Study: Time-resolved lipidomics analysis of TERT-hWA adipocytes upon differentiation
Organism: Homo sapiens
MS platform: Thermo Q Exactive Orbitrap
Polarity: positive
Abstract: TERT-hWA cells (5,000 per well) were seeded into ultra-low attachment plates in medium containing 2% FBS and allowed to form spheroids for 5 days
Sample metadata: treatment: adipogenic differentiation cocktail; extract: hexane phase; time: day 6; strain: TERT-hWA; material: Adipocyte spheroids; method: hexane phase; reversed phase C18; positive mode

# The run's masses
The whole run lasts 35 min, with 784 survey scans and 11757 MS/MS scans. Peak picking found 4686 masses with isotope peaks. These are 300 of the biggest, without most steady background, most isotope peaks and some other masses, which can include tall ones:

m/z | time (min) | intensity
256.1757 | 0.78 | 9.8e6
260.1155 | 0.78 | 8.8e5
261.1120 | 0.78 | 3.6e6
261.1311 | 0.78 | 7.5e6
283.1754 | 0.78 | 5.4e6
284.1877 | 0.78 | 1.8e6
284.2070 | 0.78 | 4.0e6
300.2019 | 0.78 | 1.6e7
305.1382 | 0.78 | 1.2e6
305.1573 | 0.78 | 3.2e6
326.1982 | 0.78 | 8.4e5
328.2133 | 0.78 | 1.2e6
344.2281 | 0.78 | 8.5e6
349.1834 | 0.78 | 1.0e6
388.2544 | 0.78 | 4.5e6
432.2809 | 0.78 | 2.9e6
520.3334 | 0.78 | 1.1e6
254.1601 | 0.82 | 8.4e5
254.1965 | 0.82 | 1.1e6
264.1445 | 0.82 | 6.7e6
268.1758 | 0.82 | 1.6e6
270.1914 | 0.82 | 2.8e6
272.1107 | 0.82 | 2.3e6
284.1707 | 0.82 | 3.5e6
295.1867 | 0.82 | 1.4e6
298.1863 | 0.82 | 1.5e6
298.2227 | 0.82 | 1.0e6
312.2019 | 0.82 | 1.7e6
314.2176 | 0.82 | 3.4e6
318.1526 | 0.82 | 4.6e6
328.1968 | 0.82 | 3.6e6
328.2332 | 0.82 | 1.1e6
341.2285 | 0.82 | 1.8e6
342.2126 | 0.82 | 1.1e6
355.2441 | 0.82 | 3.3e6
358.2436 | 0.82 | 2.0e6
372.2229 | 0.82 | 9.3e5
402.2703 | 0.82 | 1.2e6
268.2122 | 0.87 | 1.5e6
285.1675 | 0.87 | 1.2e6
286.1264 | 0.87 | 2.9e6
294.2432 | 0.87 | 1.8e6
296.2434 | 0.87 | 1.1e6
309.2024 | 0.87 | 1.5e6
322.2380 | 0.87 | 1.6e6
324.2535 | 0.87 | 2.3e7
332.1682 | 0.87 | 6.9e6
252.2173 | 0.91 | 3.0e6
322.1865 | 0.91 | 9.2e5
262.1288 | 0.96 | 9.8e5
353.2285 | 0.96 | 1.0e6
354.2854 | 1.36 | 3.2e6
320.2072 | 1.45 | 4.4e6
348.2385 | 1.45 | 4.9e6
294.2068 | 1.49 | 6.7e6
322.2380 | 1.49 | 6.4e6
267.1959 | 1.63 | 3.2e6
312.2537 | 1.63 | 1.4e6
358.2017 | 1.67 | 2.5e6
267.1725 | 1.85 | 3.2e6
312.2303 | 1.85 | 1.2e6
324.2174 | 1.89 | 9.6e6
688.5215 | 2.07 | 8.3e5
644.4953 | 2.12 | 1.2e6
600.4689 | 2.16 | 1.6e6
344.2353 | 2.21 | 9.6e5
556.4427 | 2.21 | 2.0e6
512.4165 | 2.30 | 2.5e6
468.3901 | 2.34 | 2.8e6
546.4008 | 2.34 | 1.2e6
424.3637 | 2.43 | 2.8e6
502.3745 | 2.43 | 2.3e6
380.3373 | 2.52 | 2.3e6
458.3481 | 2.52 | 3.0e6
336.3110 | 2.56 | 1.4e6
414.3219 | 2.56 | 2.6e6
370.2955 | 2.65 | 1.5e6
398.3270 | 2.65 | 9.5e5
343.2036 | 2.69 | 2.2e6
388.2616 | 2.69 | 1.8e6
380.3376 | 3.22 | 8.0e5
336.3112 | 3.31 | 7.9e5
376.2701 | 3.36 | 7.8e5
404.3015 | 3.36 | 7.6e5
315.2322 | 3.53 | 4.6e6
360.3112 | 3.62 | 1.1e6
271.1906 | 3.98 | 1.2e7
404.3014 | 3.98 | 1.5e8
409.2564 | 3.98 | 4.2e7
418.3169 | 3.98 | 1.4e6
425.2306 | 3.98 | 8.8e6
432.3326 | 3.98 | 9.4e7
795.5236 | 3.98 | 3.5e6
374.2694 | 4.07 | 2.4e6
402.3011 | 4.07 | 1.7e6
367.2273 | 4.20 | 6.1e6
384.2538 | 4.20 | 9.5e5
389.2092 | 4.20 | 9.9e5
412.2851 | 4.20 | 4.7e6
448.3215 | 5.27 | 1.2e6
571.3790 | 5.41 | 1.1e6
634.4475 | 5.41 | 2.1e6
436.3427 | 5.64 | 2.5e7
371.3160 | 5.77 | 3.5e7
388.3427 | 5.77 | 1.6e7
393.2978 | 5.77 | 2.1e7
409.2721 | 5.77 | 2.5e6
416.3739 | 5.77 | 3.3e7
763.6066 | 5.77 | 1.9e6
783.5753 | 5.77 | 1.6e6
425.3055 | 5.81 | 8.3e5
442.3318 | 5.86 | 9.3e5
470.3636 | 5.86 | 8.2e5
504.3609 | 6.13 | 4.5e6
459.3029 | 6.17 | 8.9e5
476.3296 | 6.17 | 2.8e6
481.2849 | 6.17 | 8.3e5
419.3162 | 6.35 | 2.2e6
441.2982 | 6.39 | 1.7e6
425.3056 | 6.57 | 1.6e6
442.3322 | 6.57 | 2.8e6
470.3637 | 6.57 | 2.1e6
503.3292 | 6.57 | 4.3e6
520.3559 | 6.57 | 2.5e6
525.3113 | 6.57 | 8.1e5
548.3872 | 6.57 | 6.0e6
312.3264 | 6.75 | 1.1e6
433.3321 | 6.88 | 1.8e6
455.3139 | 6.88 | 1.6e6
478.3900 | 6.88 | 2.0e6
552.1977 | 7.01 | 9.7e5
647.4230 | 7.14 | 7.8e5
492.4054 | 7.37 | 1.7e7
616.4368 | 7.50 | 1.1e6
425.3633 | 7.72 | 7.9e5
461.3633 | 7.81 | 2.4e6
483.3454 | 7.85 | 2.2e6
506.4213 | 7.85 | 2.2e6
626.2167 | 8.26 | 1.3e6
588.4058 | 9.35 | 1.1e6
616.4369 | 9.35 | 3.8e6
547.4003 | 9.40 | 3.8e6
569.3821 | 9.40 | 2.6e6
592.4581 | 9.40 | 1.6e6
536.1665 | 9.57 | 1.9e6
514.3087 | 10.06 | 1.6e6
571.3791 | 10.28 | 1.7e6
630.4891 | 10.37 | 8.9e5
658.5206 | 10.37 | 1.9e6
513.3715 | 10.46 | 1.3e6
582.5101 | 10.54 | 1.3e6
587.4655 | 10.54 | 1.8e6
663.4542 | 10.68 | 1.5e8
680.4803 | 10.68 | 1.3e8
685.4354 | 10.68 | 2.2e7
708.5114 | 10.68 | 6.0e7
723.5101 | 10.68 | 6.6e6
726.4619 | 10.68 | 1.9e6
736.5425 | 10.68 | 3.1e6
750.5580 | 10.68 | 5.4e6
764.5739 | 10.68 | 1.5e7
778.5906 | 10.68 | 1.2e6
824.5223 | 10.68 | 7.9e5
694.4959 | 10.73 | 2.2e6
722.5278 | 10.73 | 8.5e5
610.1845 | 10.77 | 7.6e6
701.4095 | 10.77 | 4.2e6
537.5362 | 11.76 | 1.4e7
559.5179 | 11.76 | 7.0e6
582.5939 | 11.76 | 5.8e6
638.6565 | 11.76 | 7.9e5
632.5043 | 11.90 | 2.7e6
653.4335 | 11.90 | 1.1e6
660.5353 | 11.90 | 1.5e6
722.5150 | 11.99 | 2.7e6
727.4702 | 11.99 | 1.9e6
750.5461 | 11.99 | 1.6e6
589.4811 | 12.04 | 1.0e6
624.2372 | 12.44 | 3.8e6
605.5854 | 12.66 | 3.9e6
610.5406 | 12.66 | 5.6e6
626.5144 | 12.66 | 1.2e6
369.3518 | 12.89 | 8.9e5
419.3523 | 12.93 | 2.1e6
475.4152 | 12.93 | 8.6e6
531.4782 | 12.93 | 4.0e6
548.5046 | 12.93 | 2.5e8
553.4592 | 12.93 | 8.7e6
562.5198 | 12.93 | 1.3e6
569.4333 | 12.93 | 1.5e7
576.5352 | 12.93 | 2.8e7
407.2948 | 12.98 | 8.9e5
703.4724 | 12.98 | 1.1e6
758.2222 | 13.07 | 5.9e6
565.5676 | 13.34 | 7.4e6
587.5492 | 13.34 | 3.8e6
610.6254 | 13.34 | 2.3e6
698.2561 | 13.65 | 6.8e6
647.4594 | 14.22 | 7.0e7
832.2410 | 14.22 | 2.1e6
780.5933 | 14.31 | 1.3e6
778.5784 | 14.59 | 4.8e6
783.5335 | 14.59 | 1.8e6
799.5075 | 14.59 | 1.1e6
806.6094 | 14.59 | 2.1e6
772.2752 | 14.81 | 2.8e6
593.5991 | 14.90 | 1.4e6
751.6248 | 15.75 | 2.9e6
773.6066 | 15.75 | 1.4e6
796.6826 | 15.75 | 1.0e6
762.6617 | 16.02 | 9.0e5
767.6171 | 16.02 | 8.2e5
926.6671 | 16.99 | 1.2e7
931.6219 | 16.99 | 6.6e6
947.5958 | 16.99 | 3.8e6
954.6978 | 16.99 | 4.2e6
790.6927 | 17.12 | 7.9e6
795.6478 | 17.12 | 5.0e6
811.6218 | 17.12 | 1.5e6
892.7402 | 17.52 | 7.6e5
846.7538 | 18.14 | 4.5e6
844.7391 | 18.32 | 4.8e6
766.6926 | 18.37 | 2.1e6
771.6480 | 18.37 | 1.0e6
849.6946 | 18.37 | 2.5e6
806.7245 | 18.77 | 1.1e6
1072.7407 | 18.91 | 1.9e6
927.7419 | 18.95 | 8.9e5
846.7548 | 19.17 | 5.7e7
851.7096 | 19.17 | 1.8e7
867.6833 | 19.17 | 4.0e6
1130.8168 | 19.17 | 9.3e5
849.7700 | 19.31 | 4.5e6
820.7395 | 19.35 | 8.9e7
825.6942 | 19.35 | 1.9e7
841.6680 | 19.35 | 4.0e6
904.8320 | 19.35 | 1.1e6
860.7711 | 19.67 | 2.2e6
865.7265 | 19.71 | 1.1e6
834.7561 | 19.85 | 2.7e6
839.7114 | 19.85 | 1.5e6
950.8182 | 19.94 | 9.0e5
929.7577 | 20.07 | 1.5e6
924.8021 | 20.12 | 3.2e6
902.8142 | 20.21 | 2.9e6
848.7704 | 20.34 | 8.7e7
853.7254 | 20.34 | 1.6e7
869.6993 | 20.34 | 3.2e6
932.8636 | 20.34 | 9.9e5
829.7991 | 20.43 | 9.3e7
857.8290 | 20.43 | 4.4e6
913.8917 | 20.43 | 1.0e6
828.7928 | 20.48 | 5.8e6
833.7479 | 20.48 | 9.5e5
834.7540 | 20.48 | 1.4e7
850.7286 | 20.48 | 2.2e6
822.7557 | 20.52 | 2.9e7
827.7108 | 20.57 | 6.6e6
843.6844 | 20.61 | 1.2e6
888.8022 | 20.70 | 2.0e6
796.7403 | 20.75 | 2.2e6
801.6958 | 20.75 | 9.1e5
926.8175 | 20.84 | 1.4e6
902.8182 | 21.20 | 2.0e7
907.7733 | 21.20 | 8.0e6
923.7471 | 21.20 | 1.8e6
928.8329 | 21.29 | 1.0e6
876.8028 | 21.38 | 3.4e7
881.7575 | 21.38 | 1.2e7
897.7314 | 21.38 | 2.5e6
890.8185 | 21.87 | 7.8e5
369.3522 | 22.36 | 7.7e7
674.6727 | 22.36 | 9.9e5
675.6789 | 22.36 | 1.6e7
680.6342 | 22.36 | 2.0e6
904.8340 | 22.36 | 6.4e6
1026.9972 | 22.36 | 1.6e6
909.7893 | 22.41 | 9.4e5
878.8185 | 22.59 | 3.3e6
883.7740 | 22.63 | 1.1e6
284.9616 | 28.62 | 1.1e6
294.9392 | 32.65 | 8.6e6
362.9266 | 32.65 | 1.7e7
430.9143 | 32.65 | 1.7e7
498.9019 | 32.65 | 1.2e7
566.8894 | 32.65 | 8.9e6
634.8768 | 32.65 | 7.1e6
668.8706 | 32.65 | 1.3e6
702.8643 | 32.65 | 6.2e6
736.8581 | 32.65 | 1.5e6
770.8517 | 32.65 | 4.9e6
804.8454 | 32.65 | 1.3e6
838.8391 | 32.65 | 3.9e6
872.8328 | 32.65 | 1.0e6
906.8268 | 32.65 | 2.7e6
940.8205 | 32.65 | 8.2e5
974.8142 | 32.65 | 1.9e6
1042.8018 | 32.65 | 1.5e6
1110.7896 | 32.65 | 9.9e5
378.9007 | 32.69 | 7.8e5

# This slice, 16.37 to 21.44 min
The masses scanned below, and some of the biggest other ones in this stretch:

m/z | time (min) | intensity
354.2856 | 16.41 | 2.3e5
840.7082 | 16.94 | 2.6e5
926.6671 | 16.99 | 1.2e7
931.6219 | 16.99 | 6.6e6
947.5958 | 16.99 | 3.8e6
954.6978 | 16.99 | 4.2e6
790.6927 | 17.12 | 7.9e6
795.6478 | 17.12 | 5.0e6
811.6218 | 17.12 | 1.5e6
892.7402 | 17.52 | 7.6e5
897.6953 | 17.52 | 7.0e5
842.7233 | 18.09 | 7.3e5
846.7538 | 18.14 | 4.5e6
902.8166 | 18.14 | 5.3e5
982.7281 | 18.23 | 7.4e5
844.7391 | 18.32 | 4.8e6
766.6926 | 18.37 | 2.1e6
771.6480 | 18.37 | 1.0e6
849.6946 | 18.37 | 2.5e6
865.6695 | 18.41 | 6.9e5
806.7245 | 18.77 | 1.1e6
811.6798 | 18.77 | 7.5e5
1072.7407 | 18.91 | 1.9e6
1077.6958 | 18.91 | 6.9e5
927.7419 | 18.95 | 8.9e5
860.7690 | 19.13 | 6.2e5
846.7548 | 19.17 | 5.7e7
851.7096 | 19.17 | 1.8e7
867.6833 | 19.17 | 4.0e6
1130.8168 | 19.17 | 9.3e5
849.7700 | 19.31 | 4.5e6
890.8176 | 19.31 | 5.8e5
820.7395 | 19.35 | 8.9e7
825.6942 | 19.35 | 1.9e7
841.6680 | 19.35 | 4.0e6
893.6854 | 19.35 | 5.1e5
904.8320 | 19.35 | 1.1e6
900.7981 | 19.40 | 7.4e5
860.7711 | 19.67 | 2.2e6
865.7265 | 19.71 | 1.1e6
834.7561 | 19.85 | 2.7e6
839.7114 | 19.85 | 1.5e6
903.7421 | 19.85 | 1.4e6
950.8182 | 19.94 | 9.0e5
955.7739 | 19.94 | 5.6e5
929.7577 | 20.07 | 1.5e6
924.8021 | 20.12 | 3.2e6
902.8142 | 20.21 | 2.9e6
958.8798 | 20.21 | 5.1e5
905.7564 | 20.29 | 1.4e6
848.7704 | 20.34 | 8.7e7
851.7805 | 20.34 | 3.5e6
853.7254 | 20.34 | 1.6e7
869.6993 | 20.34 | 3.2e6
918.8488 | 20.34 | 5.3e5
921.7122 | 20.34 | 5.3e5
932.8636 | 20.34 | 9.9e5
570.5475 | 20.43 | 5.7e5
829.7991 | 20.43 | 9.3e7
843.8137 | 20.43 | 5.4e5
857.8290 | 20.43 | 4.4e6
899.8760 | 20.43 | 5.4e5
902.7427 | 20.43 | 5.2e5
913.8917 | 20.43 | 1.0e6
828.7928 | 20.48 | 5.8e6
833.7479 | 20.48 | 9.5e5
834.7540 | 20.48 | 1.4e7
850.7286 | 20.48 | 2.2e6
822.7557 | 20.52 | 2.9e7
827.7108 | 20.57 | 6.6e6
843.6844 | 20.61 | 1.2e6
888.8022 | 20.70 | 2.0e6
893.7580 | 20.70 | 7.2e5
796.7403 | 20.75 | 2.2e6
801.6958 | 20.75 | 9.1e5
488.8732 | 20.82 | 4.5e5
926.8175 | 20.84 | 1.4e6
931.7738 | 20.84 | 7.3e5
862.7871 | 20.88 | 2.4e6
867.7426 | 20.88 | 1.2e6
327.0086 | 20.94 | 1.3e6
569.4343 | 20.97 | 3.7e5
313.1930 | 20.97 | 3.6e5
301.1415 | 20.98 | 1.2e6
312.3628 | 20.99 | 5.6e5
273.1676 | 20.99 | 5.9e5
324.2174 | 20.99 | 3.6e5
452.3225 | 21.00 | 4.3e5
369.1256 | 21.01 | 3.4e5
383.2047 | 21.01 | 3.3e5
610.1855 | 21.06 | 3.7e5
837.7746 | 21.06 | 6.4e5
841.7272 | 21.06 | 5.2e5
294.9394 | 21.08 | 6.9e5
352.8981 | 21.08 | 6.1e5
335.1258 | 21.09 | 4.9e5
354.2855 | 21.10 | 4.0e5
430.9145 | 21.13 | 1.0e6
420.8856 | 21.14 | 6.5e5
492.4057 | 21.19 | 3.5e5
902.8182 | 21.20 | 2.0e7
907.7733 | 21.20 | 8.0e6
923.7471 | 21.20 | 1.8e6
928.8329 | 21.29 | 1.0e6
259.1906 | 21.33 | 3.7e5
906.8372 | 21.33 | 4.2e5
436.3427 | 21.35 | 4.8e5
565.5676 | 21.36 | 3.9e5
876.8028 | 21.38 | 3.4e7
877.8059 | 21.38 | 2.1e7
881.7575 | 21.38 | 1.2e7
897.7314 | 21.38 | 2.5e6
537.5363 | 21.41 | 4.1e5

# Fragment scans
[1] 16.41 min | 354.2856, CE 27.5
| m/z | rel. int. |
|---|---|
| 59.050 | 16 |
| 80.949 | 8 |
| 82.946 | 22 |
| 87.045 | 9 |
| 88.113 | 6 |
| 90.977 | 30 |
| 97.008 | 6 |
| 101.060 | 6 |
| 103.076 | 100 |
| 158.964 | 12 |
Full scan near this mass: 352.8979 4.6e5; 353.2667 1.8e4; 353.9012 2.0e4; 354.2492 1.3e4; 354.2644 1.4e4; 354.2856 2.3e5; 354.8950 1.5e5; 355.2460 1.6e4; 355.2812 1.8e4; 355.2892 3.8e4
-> [M+NH4]+ of C17H36O6; best candidate, uncertain: CCCCOCCOCCOCOCCOCCOCCCC. (p = 0.61).
Chance of each structure for C17H36O6 [M+NH4]+: 0.61 CCCCOCCOCCOCOCCOCCOCCCC; 0.39 not listed
Peak assignments: 59.050 C3H7O+; 87.045 C4H7O2+; 101.060 C5H9O2+; 103.076 C5H11O2+

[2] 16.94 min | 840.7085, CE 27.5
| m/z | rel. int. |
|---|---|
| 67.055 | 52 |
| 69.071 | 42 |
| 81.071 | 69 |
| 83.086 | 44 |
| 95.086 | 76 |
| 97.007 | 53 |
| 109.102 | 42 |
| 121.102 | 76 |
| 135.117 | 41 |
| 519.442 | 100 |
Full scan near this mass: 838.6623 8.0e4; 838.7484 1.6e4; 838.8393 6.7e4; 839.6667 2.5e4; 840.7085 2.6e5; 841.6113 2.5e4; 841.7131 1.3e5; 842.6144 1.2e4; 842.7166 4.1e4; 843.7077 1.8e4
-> Level 3: TG 50:6 | C53H90O6 | [M+NH4]+.
Peak assignments: 67.055 C5H7+; 69.071 C5H9+; 81.071 C6H9+; 83.086 C6H11+; 95.086 C7H11+; 109.102 C8H13+; 121.102 C9H13+; 135.117 C10H15+; 519.442 C33H59O4+

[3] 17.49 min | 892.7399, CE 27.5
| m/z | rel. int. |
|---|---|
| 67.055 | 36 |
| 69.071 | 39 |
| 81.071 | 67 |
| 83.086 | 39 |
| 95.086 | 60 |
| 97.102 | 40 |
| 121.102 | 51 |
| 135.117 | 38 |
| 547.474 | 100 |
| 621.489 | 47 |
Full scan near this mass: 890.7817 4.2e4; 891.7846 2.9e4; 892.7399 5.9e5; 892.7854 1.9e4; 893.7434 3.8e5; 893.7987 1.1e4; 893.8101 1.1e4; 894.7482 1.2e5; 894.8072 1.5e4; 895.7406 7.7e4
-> Level 3: TG 54:8 | C57H94O6 | [M+NH4]+.
Peak assignments: 67.055 C5H7+; 69.071 C5H9+; 81.071 C6H9+; 83.086 C6H11+; 95.086 C7H11+; 97.102 C7H13+; 121.102 C9H13+; 135.117 C10H15+; 547.474 C35H63O4+; 621.489 C41H65O4+

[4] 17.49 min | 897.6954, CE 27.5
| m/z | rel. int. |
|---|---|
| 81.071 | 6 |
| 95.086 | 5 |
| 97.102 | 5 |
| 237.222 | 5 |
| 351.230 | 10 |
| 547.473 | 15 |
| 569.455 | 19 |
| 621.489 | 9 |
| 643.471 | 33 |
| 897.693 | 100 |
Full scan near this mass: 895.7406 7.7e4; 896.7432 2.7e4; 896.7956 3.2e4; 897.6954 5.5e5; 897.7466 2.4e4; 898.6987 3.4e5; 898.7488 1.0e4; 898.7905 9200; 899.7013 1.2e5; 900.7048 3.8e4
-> Elutes with scan 3, and the two masses fit one molecule, C57H94O6, as [M+NH4]+ there and [M+Na]+ here. That would make the ion C57H94NaO6+.
Peak assignments: 81.071 C6H9+; 95.086 C7H11+; 97.102 C7H13+; 237.222 C16H29O+; 351.230 C22H32NaO2+; 569.455 C35H62NaO4+; 643.471 C41H64NaO4+; 897.693 C57H94NaO6+ (precursor)

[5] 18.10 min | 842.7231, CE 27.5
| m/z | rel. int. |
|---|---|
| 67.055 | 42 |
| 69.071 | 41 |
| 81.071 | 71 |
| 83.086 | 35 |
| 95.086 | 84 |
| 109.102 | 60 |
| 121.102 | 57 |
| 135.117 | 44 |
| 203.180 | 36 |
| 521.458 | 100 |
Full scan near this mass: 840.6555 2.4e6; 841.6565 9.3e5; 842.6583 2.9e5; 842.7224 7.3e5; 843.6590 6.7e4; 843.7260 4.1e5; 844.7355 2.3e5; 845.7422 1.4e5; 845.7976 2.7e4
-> C53H96NO6+; most likely C53H92O6 as [M+NH4]+. No structure assigned. (p = 0.92). Class: Glycerolipids.
Peak assignments: 67.055 C5H7+; 69.071 C5H9+; 81.071 C6H9+; 83.086 C6H11+; 95.086 C7H11+; 109.102 C8H13+; 121.102 C9H13+; 135.117 C10H15+; 203.180 C15H23+; 521.458 C33H61O4+

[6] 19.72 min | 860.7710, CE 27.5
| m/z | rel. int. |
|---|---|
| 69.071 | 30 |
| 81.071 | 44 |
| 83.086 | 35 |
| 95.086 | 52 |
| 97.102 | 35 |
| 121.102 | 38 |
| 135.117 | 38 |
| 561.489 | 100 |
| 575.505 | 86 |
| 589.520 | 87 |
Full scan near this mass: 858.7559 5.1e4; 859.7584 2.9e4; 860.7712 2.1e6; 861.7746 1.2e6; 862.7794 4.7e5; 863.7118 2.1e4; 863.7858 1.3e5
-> [M+NH4]+ of TG 51:3, C54H98O6 (rule-based lipid annotation).
Peak assignments: 69.071 C5H9+; 81.071 C6H9+; 83.086 C6H11+; 95.086 C7H11+; 97.102 C7H13+; 121.102 C9H13+; 135.117 C10H15+; 561.489 C36H65O4+; 575.505 C37H67O4+; 589.520 C38H69O4+

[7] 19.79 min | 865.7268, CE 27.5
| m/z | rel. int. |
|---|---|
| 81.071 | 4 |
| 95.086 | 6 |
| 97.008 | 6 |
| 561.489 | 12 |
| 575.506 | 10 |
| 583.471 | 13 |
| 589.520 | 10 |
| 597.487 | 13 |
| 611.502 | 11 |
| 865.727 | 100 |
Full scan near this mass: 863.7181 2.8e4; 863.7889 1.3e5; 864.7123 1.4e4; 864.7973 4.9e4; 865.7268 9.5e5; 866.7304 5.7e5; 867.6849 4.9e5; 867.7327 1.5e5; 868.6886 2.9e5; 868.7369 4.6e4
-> Elutes with scan 6, and together they fit one molecule, C54H98O6, as [M+NH4]+ there and [M+Na]+ here. So this ion is probably C54H98NaO6+.
Peak assignments: 81.071 C6H9+; 95.086 C7H11+; 575.506 C37H67O4+; 583.471 C36H64NaO4+; 597.487 C37H66NaO4+; 611.502 C38H68NaO4+; 865.727 C54H98NaO6+ (precursor)

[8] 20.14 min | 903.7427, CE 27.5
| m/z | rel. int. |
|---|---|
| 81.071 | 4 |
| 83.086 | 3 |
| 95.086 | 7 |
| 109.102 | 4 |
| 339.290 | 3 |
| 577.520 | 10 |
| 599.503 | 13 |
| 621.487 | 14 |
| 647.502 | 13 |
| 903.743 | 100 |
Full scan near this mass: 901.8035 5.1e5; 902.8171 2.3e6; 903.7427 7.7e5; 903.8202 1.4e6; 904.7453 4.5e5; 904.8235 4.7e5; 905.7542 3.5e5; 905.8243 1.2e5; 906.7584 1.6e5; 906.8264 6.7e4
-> C57H100NaO6+; most likely C57H100O6 as [M+Na]+. No structure assigned. (p = 0.97). Class: Glycerolipids.
Peak assignments: 81.071 C6H9+; 83.086 C6H11+; 95.086 C7H11+; 109.102 C8H13+; 339.290 C21H39O3+; 599.503 C37H68NaO4+; 621.487 C39H66NaO4+; 647.502 C41H68NaO4+; 903.743 C57H100NaO6+ (precursor)

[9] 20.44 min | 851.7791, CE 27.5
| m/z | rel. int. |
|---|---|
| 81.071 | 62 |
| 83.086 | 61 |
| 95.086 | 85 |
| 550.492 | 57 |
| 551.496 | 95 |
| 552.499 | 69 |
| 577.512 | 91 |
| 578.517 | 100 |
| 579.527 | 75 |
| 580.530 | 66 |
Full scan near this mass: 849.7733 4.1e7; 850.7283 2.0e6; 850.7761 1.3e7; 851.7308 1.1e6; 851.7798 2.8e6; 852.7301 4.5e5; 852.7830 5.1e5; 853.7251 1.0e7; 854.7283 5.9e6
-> Composition C52H103N2O6+; not identified further. Another ion of the same compound would help confirm this. (p = 0.93).
Peak assignments: 81.071 C6H9+; 83.086 C6H11+; 95.086 C7H11+; 578.517 C36H68NO4+

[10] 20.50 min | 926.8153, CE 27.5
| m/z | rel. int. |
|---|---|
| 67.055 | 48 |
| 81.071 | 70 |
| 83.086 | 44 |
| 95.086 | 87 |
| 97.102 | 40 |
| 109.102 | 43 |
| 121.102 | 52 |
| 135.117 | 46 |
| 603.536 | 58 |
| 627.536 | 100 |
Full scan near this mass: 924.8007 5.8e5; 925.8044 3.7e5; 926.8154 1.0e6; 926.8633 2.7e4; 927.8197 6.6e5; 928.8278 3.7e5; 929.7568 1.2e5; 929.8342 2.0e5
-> Lipid: TG 56:5 (C59H104O6, [M+NH4]+). Sum composition; the individual chains are not resolved.
Peak assignments: 67.055 C5H7+; 81.071 C6H9+; 83.086 C6H11+; 95.086 C7H11+; 97.102 C7H13+; 109.102 C8H13+; 121.102 C9H13+; 135.117 C10H15+; 603.536 C39H71O4+; 627.536 C41H71O4+

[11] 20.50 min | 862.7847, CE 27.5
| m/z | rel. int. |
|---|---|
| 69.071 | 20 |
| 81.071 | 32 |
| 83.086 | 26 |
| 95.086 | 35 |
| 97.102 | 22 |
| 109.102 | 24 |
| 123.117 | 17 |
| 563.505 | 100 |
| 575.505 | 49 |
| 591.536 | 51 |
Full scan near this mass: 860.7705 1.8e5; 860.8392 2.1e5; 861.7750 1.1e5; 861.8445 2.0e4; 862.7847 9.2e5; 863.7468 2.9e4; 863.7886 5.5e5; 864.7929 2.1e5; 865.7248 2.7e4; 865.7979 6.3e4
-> Level 3: TG 51:2 | C54H100O6 | [M+NH4]+. Sum composition; the individual chains are not resolved.
Peak assignments: 69.071 C5H9+; 81.071 C6H9+; 83.086 C6H11+; 95.086 C7H11+; 97.102 C7H13+; 109.102 C8H13+; 123.117 C9H15+; 563.505 C36H67O4+; 575.505 C37H67O4+; 591.536 C38H71O4+

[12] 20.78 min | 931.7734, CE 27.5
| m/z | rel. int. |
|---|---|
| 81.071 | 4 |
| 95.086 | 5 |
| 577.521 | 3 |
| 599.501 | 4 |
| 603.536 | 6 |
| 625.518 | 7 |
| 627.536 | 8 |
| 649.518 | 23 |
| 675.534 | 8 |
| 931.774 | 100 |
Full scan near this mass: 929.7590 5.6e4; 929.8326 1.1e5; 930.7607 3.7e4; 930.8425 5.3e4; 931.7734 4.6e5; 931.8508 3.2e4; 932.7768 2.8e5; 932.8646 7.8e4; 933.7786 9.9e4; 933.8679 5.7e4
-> This mass peaks at the same time as that of scan 10, and the two masses fit one molecule, C59H104O6, as [M+NH4]+ there and [M+Na]+ here. So this ion is probably C59H104NaO6+.
Peak assignments: 81.071 C6H9+; 95.086 C7H11+; 625.518 C39H70NaO4+; 649.518 C41H70NaO4+; 675.534 C43H72NaO4+; 931.774 C59H104NaO6+ (precursor)

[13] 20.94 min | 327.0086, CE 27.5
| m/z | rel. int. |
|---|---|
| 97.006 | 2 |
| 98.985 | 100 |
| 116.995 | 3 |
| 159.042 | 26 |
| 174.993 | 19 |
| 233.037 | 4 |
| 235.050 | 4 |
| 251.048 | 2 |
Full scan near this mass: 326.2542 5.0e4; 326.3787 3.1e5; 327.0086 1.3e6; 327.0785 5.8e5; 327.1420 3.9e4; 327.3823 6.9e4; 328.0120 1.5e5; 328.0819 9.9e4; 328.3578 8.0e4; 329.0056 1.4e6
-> Tentative composition C9H19Cl3O4P+.

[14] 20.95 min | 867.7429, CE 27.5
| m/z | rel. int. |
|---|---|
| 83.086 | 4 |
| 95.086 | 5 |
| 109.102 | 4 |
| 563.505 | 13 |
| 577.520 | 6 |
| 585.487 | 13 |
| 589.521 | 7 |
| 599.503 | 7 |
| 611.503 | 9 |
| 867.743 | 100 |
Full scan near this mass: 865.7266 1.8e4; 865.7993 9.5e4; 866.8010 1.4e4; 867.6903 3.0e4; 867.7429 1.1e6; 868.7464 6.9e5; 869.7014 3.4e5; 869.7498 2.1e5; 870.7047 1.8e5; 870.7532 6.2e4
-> This mass peaks at the same time as that of scan 11, and together they fit one molecule, C54H100O6, as [M+NH4]+ there and [M+Na]+ here. The ion is then C54H100NaO6+.
Peak assignments: 83.086 C6H11+; 95.086 C7H11+; 109.102 C8H13+; 585.487 C36H66NaO4+; 599.503 C37H68NaO4+; 611.503 C38H68NaO4+; 867.743 C54H100NaO6+ (precursor)

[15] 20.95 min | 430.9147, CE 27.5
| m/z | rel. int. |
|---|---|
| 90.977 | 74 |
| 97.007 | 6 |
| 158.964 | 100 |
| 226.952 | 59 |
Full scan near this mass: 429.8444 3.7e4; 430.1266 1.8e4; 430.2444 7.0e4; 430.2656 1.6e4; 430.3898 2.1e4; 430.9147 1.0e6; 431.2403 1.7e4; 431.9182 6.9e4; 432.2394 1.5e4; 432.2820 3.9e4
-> Reads as salt cluster ion. (p = 0.84)

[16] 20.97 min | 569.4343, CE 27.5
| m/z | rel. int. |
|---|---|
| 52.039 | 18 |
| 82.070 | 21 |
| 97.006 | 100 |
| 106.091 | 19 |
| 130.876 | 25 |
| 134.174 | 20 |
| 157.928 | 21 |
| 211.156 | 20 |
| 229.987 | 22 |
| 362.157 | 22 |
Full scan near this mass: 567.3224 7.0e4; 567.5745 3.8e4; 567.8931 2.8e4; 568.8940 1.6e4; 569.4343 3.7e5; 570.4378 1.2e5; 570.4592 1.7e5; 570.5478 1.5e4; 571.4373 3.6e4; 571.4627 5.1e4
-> Composition C35H62KO3+; not identified further. Another ion of the same compound would help confirm this. Much of the strong signal is not assigned to this ion.

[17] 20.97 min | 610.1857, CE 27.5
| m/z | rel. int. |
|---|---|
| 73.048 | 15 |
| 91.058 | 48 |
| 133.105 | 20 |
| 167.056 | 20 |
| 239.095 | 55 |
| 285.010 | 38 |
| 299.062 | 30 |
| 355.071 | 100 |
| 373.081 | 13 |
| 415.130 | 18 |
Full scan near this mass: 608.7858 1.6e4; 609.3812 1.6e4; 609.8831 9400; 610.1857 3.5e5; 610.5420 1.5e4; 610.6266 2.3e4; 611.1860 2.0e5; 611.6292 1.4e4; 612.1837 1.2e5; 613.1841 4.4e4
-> Reads as siloxane background ion. (p = 0.95)

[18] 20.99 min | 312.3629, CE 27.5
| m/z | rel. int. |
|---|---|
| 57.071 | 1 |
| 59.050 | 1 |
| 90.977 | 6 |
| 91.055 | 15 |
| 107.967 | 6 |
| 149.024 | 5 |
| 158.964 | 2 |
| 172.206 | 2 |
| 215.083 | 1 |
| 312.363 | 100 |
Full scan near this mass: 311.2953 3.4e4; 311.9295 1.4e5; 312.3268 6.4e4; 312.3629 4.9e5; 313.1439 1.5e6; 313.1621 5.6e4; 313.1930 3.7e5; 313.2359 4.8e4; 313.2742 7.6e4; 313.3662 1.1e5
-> Small ions: 172.206 C11H26N+, 91.055 C7H7+. Possible markers: 91.055 (benzyl or tropylium). No confident formula. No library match.

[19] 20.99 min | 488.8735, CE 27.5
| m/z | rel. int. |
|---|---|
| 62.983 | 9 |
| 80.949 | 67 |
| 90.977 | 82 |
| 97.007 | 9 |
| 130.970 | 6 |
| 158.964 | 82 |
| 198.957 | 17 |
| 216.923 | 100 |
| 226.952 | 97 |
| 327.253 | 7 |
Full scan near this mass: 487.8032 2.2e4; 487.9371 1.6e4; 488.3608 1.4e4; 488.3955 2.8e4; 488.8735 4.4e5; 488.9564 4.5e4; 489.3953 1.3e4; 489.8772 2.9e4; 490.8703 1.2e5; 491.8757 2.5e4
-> Reads as inorganic or metal-containing ion. (p = 0.80)

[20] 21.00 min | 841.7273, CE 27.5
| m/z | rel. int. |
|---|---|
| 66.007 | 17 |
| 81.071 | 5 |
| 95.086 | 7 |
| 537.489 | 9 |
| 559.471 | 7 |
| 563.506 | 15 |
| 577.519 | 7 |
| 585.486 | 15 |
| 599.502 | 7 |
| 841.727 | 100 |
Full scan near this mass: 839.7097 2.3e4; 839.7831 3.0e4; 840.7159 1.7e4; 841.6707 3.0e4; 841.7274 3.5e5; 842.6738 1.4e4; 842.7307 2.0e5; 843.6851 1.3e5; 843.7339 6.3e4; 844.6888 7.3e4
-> Composition C52H98NaO6+; not identified further. (p = 0.96). Class: Glycerolipids.
Peak assignments: 81.071 C6H9+; 95.086 C7H11+; 559.471 C34H64NaO4+; 563.506 C36H67O4+; 577.519 C35H70NaO4+; 585.486 C36H66NaO4+; 599.502 C37H68NaO4+; 841.727 C52H98NaO6+ (precursor)

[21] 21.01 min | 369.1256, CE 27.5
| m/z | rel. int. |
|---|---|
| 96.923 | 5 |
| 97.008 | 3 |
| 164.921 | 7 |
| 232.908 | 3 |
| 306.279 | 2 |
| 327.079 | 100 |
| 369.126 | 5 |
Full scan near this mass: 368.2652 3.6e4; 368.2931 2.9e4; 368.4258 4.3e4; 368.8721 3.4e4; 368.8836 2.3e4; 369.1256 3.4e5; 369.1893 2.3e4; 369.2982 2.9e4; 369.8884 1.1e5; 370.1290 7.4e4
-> [M+H]+ of C21H21O4P; best candidate, uncertain: 2-Isopropylphenyl diphenyl phosphate, CC(C)c1ccccc1OP(=O)(Oc1ccccc1)Oc1ccccc1. (p = 0.57). Class: Organic phosphoric acids and derivatives.
Chance of each structure for C21H21O4P [M+H]+: 0.57 2-Isopropylphenyl diphenyl phosphate, CC(C)c1ccccc1OP(=O)(Oc1ccccc1)Oc1ccccc1; 0.16 diphenyl (4-propan-2-ylphenyl) phosphate, CC(C)c1ccc(OP(=O)(Oc2ccccc2)Oc2ccccc2)cc1; 0.27 not listed
Peak assignments: 327.079 C18H16O4P+; 369.126 C21H22O4P+ (precursor)

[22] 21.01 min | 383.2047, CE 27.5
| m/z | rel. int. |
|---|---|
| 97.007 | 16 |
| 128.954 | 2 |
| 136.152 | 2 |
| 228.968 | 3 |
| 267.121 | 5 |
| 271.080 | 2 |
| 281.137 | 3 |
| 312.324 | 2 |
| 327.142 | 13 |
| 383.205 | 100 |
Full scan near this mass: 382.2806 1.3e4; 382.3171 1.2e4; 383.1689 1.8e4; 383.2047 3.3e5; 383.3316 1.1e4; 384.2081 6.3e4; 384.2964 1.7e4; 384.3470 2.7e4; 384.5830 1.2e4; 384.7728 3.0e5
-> Composition C18H32NaO7+; not identified further. A better scan would help confirm this.

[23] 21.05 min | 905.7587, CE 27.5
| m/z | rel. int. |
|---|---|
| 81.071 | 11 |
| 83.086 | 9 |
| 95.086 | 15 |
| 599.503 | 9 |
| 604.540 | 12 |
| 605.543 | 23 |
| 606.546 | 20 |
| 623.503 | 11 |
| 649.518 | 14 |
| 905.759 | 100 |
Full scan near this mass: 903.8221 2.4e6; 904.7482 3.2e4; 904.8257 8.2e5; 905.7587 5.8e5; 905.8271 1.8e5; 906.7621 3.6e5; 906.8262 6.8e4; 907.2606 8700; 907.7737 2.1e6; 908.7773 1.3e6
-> Composition C57H102NaO6+; not identified further. (p = 0.94).
Peak assignments: 81.071 C6H9+; 83.086 C6H11+; 95.086 C7H11+; 599.503 C37H68NaO4+; 623.503 C39H68NaO4+; 649.518 C41H70NaO4+; 905.759 C57H102NaO6+ (precursor)

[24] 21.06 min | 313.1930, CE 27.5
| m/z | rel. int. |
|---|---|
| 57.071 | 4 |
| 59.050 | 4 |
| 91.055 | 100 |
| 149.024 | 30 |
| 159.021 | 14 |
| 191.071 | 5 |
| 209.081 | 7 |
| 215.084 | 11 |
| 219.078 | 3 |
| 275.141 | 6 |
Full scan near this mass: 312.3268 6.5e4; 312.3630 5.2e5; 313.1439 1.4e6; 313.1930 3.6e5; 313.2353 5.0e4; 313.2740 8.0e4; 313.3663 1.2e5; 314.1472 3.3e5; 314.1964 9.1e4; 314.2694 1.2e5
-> Small ions: 91.055 C7H7+. Possible markers: 91.055 (benzyl or tropylium). Formula candidates: C17H30O3P+, score 0.31. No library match. The spectrum may be mixed.

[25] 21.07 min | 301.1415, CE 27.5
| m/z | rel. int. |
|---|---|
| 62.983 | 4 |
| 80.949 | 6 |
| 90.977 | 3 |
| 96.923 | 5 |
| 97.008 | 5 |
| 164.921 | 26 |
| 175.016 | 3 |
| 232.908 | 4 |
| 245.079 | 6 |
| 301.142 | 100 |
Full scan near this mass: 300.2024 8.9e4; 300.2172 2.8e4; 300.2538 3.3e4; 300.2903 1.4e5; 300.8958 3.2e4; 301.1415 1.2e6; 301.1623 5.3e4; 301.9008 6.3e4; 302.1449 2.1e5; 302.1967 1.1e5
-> Tentative composition C16H22NaO4+. A better scan would help confirm this.

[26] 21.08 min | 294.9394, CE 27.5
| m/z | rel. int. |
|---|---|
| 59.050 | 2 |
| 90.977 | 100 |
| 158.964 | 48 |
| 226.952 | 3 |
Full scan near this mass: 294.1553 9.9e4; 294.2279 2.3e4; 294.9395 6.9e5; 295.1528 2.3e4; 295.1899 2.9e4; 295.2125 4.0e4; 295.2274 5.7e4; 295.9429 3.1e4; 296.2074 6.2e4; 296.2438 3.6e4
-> Reads as salt cluster ion. (p = 0.80)

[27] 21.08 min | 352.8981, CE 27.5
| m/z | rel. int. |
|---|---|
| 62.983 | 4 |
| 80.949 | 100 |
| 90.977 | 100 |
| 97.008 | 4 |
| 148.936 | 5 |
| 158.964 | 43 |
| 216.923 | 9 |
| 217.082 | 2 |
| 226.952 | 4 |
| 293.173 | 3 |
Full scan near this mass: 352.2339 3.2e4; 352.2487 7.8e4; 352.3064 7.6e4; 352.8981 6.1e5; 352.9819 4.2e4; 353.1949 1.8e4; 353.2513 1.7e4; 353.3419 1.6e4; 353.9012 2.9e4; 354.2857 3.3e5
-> Reads as inorganic or metal-containing ion. (p = 0.80)

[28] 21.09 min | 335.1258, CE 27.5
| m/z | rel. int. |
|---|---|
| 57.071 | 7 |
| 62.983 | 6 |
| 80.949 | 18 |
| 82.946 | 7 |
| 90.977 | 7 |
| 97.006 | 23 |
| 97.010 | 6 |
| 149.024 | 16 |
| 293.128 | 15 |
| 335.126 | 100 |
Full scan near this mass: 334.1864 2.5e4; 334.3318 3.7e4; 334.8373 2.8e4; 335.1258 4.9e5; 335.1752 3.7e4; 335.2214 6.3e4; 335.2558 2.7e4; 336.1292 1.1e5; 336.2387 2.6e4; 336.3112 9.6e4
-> Composition C19H20NaO4+; not identified further. Another ion of the same compound would help confirm this.

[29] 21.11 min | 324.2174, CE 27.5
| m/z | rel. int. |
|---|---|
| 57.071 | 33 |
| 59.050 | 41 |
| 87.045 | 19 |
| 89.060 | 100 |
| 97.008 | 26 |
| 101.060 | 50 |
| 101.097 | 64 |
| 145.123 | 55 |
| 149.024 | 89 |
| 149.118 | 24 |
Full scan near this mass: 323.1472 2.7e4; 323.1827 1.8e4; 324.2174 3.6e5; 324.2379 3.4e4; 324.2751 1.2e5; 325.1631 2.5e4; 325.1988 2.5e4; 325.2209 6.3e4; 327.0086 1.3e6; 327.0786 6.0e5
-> Tentatively Dipentyl phthalate, CCCCCOC(=O)c1ccccc1C(=O)OCCCCC or a related isomer (C18H26O4, [M+NH4]+). (p = 0.57).
Peak assignments: 57.071 C4H9+; 59.050 C3H7O+; 87.045 C4H7O2+; 101.060 C5H9O2+; 101.097 C6H13O+; 145.123 C8H17O2+; 149.024 C8H5O3+; 149.118 C7H17O3+

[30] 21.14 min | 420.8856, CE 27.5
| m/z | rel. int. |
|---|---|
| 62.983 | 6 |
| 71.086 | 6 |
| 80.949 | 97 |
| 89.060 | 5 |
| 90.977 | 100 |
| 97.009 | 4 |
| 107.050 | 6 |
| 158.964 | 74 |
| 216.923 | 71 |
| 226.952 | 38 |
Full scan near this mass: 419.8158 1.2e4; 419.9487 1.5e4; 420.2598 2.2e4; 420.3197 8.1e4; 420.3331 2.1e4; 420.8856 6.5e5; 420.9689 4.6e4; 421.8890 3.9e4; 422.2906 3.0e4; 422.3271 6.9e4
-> Reads as inorganic or metal-containing ion. (p = 0.80)

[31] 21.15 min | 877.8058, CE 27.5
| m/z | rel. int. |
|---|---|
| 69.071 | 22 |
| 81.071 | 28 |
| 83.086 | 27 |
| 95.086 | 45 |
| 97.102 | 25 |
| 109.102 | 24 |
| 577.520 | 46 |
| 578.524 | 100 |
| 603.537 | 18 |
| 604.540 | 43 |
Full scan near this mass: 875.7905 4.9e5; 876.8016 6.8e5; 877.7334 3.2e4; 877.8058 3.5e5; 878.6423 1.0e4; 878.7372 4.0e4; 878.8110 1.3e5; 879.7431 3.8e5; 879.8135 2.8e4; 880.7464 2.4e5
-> Composition C55H106NO6+; not identified further. (p = 0.98) Class: Glycerolipids. The selected precursor is its M+1 isotope peak.

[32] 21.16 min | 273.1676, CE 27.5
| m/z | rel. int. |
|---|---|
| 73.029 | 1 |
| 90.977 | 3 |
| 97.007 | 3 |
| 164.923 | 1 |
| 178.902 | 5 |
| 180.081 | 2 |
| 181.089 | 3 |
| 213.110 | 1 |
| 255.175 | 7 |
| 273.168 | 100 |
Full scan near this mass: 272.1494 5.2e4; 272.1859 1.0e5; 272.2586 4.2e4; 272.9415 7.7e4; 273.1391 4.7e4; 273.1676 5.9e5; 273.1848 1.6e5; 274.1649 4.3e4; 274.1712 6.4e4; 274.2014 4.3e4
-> Composition C12H26NaO5+; not identified further. Another ion of the same compound would help confirm this.

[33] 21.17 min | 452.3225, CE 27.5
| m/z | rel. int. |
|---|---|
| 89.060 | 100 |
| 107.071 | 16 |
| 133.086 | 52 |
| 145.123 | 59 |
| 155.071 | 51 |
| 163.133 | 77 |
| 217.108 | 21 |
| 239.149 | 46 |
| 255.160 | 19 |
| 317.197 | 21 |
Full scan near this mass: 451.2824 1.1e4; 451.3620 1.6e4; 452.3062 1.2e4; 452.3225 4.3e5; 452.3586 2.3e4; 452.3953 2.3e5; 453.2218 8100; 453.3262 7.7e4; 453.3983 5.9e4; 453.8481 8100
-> [M+NH4]+ of C22H42O8, probably Bis[2-(2-butoxyethoxy)ethyl] hexandioate, CCCCOCCOCCOC(=O)CCCCC(=O)OCCOCCOCCCC. (p = 0.72).
Chance of each structure for C22H42O8 [M+NH4]+: 0.72 Bis[2-(2-butoxyethoxy)ethyl] hexandioate, CCCCOCCOCCOC(=O)CCCCC(=O)OCCOCCOCCCC; 0.28 not listed
Peak assignments: 89.060 C4H9O2+; 107.071 C4H11O3+; 133.086 C6H13O3+; 145.123 C8H17O2+; 155.071 C8H11O3+; 163.133 C8H19O3+; 217.108 C10H17O5+; 239.149 C10H23O6+

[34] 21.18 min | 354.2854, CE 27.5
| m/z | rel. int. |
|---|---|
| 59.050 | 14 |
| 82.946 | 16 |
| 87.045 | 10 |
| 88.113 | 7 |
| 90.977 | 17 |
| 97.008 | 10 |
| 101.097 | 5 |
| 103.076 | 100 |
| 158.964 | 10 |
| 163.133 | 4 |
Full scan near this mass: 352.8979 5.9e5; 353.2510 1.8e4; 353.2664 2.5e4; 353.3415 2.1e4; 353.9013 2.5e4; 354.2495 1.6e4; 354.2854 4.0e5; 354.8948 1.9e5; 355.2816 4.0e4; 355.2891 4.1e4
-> [M+NH4]+ of C17H36O6; best candidate, uncertain: CCCCOCCOCCOCOCCOCCOCCCC. (p = 0.61).
Chance of each structure for C17H36O6 [M+NH4]+: 0.61 CCCCOCCOCCOCOCCOCCOCCCC; 0.39 not listed
Peak assignments: 59.050 C3H7O+; 87.045 C4H7O2+; 101.097 C6H13O+; 103.076 C5H11O2+; 163.133 C8H19O3+

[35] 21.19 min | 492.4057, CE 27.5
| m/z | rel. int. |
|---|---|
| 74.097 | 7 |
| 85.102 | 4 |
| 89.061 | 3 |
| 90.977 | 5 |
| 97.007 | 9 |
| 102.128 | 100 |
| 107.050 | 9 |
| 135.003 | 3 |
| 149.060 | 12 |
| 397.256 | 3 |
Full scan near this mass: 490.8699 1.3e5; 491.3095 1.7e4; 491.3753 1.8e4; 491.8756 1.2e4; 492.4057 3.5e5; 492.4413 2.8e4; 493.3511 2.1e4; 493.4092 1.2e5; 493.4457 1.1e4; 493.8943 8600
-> Tentative composition C30H54NO4+. (p = 0.88).
Peak assignments: 107.050 C7H7O+; 149.060 C9H9O2+

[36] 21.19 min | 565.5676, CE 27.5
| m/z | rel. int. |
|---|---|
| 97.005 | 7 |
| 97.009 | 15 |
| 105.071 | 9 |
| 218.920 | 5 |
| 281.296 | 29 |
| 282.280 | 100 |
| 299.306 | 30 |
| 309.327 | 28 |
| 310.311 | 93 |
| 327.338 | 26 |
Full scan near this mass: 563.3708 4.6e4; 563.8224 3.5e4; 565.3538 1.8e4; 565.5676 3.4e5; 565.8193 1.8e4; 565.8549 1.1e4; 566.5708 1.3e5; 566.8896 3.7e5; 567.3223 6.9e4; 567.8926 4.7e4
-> Likely N-[2-(hexadecanoylamino)ethyl]octadecanamide, CCCCCCCCCCCCCCCCCC(=O)NCCNC(=O)CCCCCCCCCCCCCCC or a close isomer (C36H72N2O2, [M+H]+). (p = 0.72).
Peak assignments: 105.071 C8H9+; 281.296 C18H37N2+; 282.280 C18H36NO+; 299.306 C18H39N2O+; 310.311 C20H40NO+; 327.338 C20H43N2O+

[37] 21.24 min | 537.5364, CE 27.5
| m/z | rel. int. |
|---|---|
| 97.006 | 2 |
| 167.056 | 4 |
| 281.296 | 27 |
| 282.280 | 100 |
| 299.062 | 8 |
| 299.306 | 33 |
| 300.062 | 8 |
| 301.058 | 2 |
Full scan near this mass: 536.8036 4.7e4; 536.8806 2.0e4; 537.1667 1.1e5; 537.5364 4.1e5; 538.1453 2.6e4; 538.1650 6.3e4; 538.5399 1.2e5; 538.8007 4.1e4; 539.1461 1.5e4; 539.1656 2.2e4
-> Likely N-[2-(hexadecanoylamino)ethyl]hexadecanamide, CCCCCCCCCCCCCCCC(=O)NCCNC(=O)CCCCCCCCCCCCCCC or a close isomer (C34H68N2O2, [M+H]+). (p = 0.72). Class: Fatty Acyls.
Peak assignments: 281.296 C18H37N2+; 282.280 C18H36NO+; 299.306 C18H39N2O+

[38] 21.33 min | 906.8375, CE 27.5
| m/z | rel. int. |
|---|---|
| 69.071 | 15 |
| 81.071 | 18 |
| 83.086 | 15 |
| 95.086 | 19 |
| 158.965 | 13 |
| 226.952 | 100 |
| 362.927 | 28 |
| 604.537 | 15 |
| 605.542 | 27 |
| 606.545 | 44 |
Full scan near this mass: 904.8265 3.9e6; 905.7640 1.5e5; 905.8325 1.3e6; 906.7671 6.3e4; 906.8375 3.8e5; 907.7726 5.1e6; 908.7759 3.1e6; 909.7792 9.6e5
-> Tentative composition C57H110NO6+. The selected precursor is its M+2 isotope peak.

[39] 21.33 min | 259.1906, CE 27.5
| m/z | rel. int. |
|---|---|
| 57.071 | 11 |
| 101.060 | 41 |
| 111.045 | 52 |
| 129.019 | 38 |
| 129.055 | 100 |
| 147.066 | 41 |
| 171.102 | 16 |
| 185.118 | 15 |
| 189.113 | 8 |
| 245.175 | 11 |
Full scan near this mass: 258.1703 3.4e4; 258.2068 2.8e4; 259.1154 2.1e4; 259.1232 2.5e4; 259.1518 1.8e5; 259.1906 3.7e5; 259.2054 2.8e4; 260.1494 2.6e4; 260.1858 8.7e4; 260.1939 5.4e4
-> C14H27O4+; most likely C14H26O4 as [M+H]+. No structure assigned. (p = 1.00).
Peak assignments: 57.071 C4H9+; 101.060 C5H9O2+; 111.045 C6H7O2+; 129.055 C6H9O3+; 147.066 C6H11O4+; 171.102 C9H15O3+; 185.118 C10H17O3+; 189.113 C9H17O4+; 245.175 C13H25O4+

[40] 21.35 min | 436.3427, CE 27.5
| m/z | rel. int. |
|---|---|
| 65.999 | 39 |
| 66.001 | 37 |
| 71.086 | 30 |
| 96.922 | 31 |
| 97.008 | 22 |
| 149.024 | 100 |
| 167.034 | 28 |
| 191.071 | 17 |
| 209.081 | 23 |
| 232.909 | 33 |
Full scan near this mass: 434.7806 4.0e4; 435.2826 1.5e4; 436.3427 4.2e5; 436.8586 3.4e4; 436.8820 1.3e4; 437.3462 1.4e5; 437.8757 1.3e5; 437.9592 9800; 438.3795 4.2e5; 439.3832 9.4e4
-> C26H46NO4+; most likely C26H42O4 as [M+NH4]+. No structure assigned. A better scan would help confirm this. (p = 0.92).
Chance of each structure for C26H42O4 [M+NH4]+: 0.23 Diisononyl phthalate, CC(C)CCCCCCOC(=O)c1ccccc1C(=O)OCCCCCCC(C)C; 0.05 3-O-pentadecyl 1-O-propyl benzene-1,3-dicarboxylate, CCCCCCCCCCCCCCCOC(=O)c1cccc(C(=O)OCCC)c1; 0.04 Dinonyl phthalate, CCCCCCCCCOC(=O)c1ccccc1C(=O)OCCCCCCCCC; 0.03 bis(2-ethylheptyl) benzene-1,2-dicarboxylate, CCCCCC(CC)COC(=O)c1ccccc1C(=O)OCC(CC)CCCCC; 0.65 not listed
Peak assignments: 71.086 C5H11+; 149.024 C8H5O3+; 167.034 C8H7O4+; 191.071 C11H11O3+; 209.081 C11H13O4+

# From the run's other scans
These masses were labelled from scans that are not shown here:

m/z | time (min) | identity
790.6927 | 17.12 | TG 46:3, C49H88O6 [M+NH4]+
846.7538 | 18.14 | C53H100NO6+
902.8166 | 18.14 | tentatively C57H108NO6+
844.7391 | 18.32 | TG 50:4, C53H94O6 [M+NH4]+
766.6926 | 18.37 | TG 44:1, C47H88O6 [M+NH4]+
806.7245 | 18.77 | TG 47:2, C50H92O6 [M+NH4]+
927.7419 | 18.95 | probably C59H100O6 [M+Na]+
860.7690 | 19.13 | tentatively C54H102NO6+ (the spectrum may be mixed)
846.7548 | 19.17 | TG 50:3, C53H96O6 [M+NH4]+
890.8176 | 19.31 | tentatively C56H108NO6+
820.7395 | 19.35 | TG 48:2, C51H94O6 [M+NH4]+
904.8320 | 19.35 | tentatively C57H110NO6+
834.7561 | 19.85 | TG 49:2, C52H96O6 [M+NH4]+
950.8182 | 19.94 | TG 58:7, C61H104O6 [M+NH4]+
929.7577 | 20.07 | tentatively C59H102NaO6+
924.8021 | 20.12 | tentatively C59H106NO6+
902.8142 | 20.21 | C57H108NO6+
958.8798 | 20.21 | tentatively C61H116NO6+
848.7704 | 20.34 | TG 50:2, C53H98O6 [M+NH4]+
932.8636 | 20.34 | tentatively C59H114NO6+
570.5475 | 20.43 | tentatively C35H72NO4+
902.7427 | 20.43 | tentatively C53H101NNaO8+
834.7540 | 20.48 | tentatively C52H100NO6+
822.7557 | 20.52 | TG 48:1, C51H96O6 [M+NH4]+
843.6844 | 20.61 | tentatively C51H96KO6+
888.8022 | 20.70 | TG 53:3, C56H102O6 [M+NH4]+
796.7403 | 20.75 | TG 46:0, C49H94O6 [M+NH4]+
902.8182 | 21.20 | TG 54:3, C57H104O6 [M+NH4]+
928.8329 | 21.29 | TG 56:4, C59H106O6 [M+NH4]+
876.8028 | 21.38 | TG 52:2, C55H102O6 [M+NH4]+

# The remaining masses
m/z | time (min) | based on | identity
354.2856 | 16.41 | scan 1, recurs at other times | tentatively CCCCOCCOCCOCOCCOCCOCCCC, C17H36O6 [M+NH4]+, usually a lab contaminant (perhaps background, or a peak's tail)
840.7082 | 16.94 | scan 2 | TG 50:6, C53H90O6 [M+NH4]+
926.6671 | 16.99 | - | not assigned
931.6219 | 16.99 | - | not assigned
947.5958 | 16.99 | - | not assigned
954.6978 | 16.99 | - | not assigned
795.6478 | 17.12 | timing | probably [M+Na]+ of the molecule that gives 790.6927 (TG 46:3)
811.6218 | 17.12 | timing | probably [M+K]+ of the molecule that gives 790.6927 (TG 46:3)
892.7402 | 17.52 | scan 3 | TG 54:8, C57H94O6 [M+NH4]+
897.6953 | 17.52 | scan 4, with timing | probably [M+Na]+ of the molecule that gives 892.7402 (TG 54:8)
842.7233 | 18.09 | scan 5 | probably C53H92O6 [M+NH4]+
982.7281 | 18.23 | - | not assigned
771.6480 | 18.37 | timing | probably [M+Na]+ of the molecule that gives 766.6926 (TG 44:1)
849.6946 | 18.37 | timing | probably [M+Na]+ of the molecule that gives 844.7391 (TG 50:4)
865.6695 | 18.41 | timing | probably [M+K]+ of the molecule that gives 844.7391 (TG 50:4)
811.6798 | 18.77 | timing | probably [M+Na]+ of the molecule that gives 806.7245 (TG 47:2)
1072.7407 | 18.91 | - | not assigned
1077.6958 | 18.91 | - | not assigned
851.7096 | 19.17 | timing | probably [M+Na]+ of the molecule that gives 846.7548 (TG 50:3)
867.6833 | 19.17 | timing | probably [M+K]+ of the molecule that gives 846.7548 (TG 50:3)
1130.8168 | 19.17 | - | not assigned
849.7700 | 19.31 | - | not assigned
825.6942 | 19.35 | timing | probably [M+Na]+ of the molecule that gives 820.7395 (TG 48:2)
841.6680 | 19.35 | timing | probably [M+K]+ of the molecule that gives 820.7395 (TG 48:2)
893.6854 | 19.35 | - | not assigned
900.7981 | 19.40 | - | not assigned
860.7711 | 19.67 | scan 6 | TG 51:3, C54H98O6 [M+NH4]+
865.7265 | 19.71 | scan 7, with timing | probably [M+Na]+ of the molecule that gives 860.7711 (TG 51:3)
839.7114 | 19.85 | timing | probably [M+Na]+ of the molecule that gives 834.7561 (TG 49:2)
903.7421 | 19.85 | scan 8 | probably C57H100O6 [M+Na]+
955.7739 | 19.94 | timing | probably [M+Na]+ of the molecule that gives 950.8182 (TG 58:7)
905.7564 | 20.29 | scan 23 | C57H102NaO6+
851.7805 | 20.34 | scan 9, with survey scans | probably an isotope peak of 848.7704, and not the ion that its scan alone suggests
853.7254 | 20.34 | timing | probably [M+Na]+ of the molecule that gives 848.7704 (TG 50:2)
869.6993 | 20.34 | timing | probably [M+K]+ of the molecule that gives 848.7704 (TG 50:2)
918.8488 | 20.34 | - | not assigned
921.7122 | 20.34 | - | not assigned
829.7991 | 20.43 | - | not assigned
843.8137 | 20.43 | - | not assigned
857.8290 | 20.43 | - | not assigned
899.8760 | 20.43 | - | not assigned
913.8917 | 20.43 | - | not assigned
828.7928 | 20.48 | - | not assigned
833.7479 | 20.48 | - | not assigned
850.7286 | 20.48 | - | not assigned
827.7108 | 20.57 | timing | probably [M+Na]+ of the molecule that gives 822.7557 (TG 48:1)
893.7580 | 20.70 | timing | probably [M+Na]+ of the molecule that gives 888.8022 (TG 53:3)
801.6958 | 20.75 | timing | probably [M+Na]+ of the molecule that gives 796.7403 (TG 46:0)
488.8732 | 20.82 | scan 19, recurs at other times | probably an inorganic or metal-containing ion (perhaps background, or a peak's tail)
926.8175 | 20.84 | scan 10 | TG 56:5, C59H104O6 [M+NH4]+
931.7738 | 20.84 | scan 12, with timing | probably [M+Na]+ of the molecule that gives 926.8175 (TG 56:5)
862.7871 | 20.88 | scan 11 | TG 51:2, C54H100O6 [M+NH4]+
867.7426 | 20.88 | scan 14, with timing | probably [M+Na]+ of the molecule that gives 862.7871 (TG 51:2)
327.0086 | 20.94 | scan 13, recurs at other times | tentatively C9H19Cl3O4P+ (perhaps background, or a peak's tail)
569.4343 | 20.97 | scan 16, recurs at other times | probably C35H62KO3+ (the spectrum may be mixed) (perhaps background, or a peak's tail)
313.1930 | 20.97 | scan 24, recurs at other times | not assigned (perhaps background, or a peak's tail)
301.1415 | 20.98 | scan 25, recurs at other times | tentatively C16H22NaO4+ (perhaps background, or a peak's tail)
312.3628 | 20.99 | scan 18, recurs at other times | not assigned (perhaps background, or a peak's tail)
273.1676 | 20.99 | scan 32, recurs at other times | probably C12H26NaO5+ (perhaps background, or a peak's tail)
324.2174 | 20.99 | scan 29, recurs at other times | tentatively Dipentyl phthalate or an isomer, C18H26O4 [M+NH4]+, usually a lab contaminant (perhaps background, or a peak's tail)
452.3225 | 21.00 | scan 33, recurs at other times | likely Bis[2-(2-butoxyethoxy)ethyl] hexandioate, C22H42O8 [M+NH4]+, usually a lab contaminant (perhaps background, or a peak's tail)
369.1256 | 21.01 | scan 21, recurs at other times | tentatively 2-Isopropylphenyl diphenyl phosphate, C21H21O4P [M+H]+, usually a lab contaminant (perhaps background, or a peak's tail)
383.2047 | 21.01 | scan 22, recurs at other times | probably C18H32NaO7+ (perhaps background, or a peak's tail)
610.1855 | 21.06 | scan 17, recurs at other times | probably a siloxane background ion (perhaps background, or a peak's tail)
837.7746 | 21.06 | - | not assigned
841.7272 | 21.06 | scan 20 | C52H98NaO6+
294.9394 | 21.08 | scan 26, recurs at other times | probably a salt cluster ion (perhaps background, or a peak's tail)
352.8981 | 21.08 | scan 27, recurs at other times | probably an inorganic or metal-containing ion (perhaps background, or a peak's tail)
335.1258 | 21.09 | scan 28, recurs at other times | probably C19H20NaO4+ (perhaps background, or a peak's tail)
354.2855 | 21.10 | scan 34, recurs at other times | tentatively CCCCOCCOCCOCOCCOCCOCCCC, C17H36O6 [M+NH4]+, usually a lab contaminant (perhaps background, or a peak's tail)
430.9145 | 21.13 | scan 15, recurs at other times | probably a salt cluster ion (perhaps background, or a peak's tail)
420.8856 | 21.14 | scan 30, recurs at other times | probably an inorganic or metal-containing ion (perhaps background, or a peak's tail)
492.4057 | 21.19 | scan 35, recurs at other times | tentatively C30H54NO4+ (perhaps background, or a peak's tail)
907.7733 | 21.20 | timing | probably [M+Na]+ of the molecule that gives 902.8182 (TG 54:3)
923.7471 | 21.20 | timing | probably [M+K]+ of the molecule that gives 902.8182 (TG 54:3)
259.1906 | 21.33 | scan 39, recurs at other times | probably C14H26O4 [M+H]+ (perhaps background, or a peak's tail)
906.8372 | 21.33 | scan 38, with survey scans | probably an isotope peak of 902.8182
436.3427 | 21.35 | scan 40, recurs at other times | probably C26H42O4 [M+NH4]+ (perhaps background, or a peak's tail)
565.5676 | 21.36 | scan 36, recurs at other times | likely N-[2-(hexadecanoylamino)ethyl]octadecanamide or an isomer, C36H72N2O2 [M+H]+, usually a lab contaminant (perhaps background, or a peak's tail)
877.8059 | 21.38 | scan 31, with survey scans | probably an isotope peak of 876.8028
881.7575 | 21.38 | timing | probably [M+Na]+ of the molecule that gives 876.8028 (TG 52:2)
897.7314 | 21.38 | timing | probably [M+K]+ of the molecule that gives 876.8028 (TG 52:2)
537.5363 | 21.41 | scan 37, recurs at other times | likely N-[2-(hexadecanoylamino)ethyl]hexadecanamide or an isomer, C34H68N2O2 [M+H]+, usually a lab contaminant (perhaps background, or a peak's tail)

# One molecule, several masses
- At 17.12 min, 3 masses probably come from one molecule, TG 46:3 (C49H88O6): 790.6927 [M+NH4]+, 795.6478 [M+Na]+ and 811.6218 [M+K]+.
- At 17.52 min, 2 masses probably come from one molecule, TG 54:8 (C57H94O6): 892.7402 [M+NH4]+ and 897.6953 [M+Na]+.
- At 18.32 min, 3 masses probably come from one molecule, TG 50:4 (C53H94O6): 844.7391 [M+NH4]+, 849.6946 [M+Na]+ and 865.6695 [M+K]+.
- At 18.37 min, 2 masses probably come from one molecule, TG 44:1 (C47H88O6): 766.6926 [M+NH4]+ and 771.6480 [M+Na]+.
- At 18.77 min, 2 masses probably come from one molecule, TG 47:2 (C50H92O6): 806.7245 [M+NH4]+ and 811.6798 [M+Na]+.
- At 19.17 min, 3 masses probably come from one molecule, TG 50:3 (C53H96O6): 846.7548 [M+NH4]+, 851.7096 [M+Na]+ and 867.6833 [M+K]+.
- At 19.35 min, 3 masses probably come from one molecule, TG 48:2 (C51H94O6): 820.7395 [M+NH4]+, 825.6942 [M+Na]+ and 841.6680 [M+K]+.
- At 19.67 min, 2 masses probably come from one molecule, TG 51:3 (C54H98O6): 860.7711 [M+NH4]+ and 865.7265 [M+Na]+.
- At 19.85 min, 2 masses probably come from one molecule, TG 49:2 (C52H96O6): 834.7561 [M+NH4]+ and 839.7114 [M+Na]+.
- At 19.94 min, 2 masses probably come from one molecule, TG 58:7 (C61H104O6): 950.8182 [M+NH4]+ and 955.7739 [M+Na]+.
- At 20.34 min, 3 masses probably come from one molecule, TG 50:2 (C53H98O6): 848.7704 [M+NH4]+, 853.7254 [M+Na]+ and 869.6993 [M+K]+.
- At 20.52 min, 2 masses probably come from one molecule, TG 48:1 (C51H96O6): 822.7557 [M+NH4]+ and 827.7108 [M+Na]+.
- At 20.70 min, 2 masses probably come from one molecule, TG 53:3 (C56H102O6): 888.8022 [M+NH4]+ and 893.7580 [M+Na]+.
- At 20.75 min, 2 masses probably come from one molecule, TG 46:0 (C49H94O6): 796.7403 [M+NH4]+ and 801.6958 [M+Na]+.
- At 20.84 min, 2 masses probably come from one molecule, TG 56:5 (C59H104O6): 926.8175 [M+NH4]+ and 931.7738 [M+Na]+.
- At 20.88 min, 2 masses probably come from one molecule, TG 51:2 (C54H100O6): 862.7871 [M+NH4]+ and 867.7426 [M+Na]+.
- At 21.20 min, 3 masses probably come from one molecule, TG 54:3 (C57H104O6): 902.8182 [M+NH4]+, 907.7733 [M+Na]+ and 923.7471 [M+K]+.
- At 21.38 min, 3 masses probably come from one molecule, TG 52:2 (C55H102O6): 876.8028 [M+NH4]+, 881.7575 [M+Na]+ and 897.7314 [M+K]+.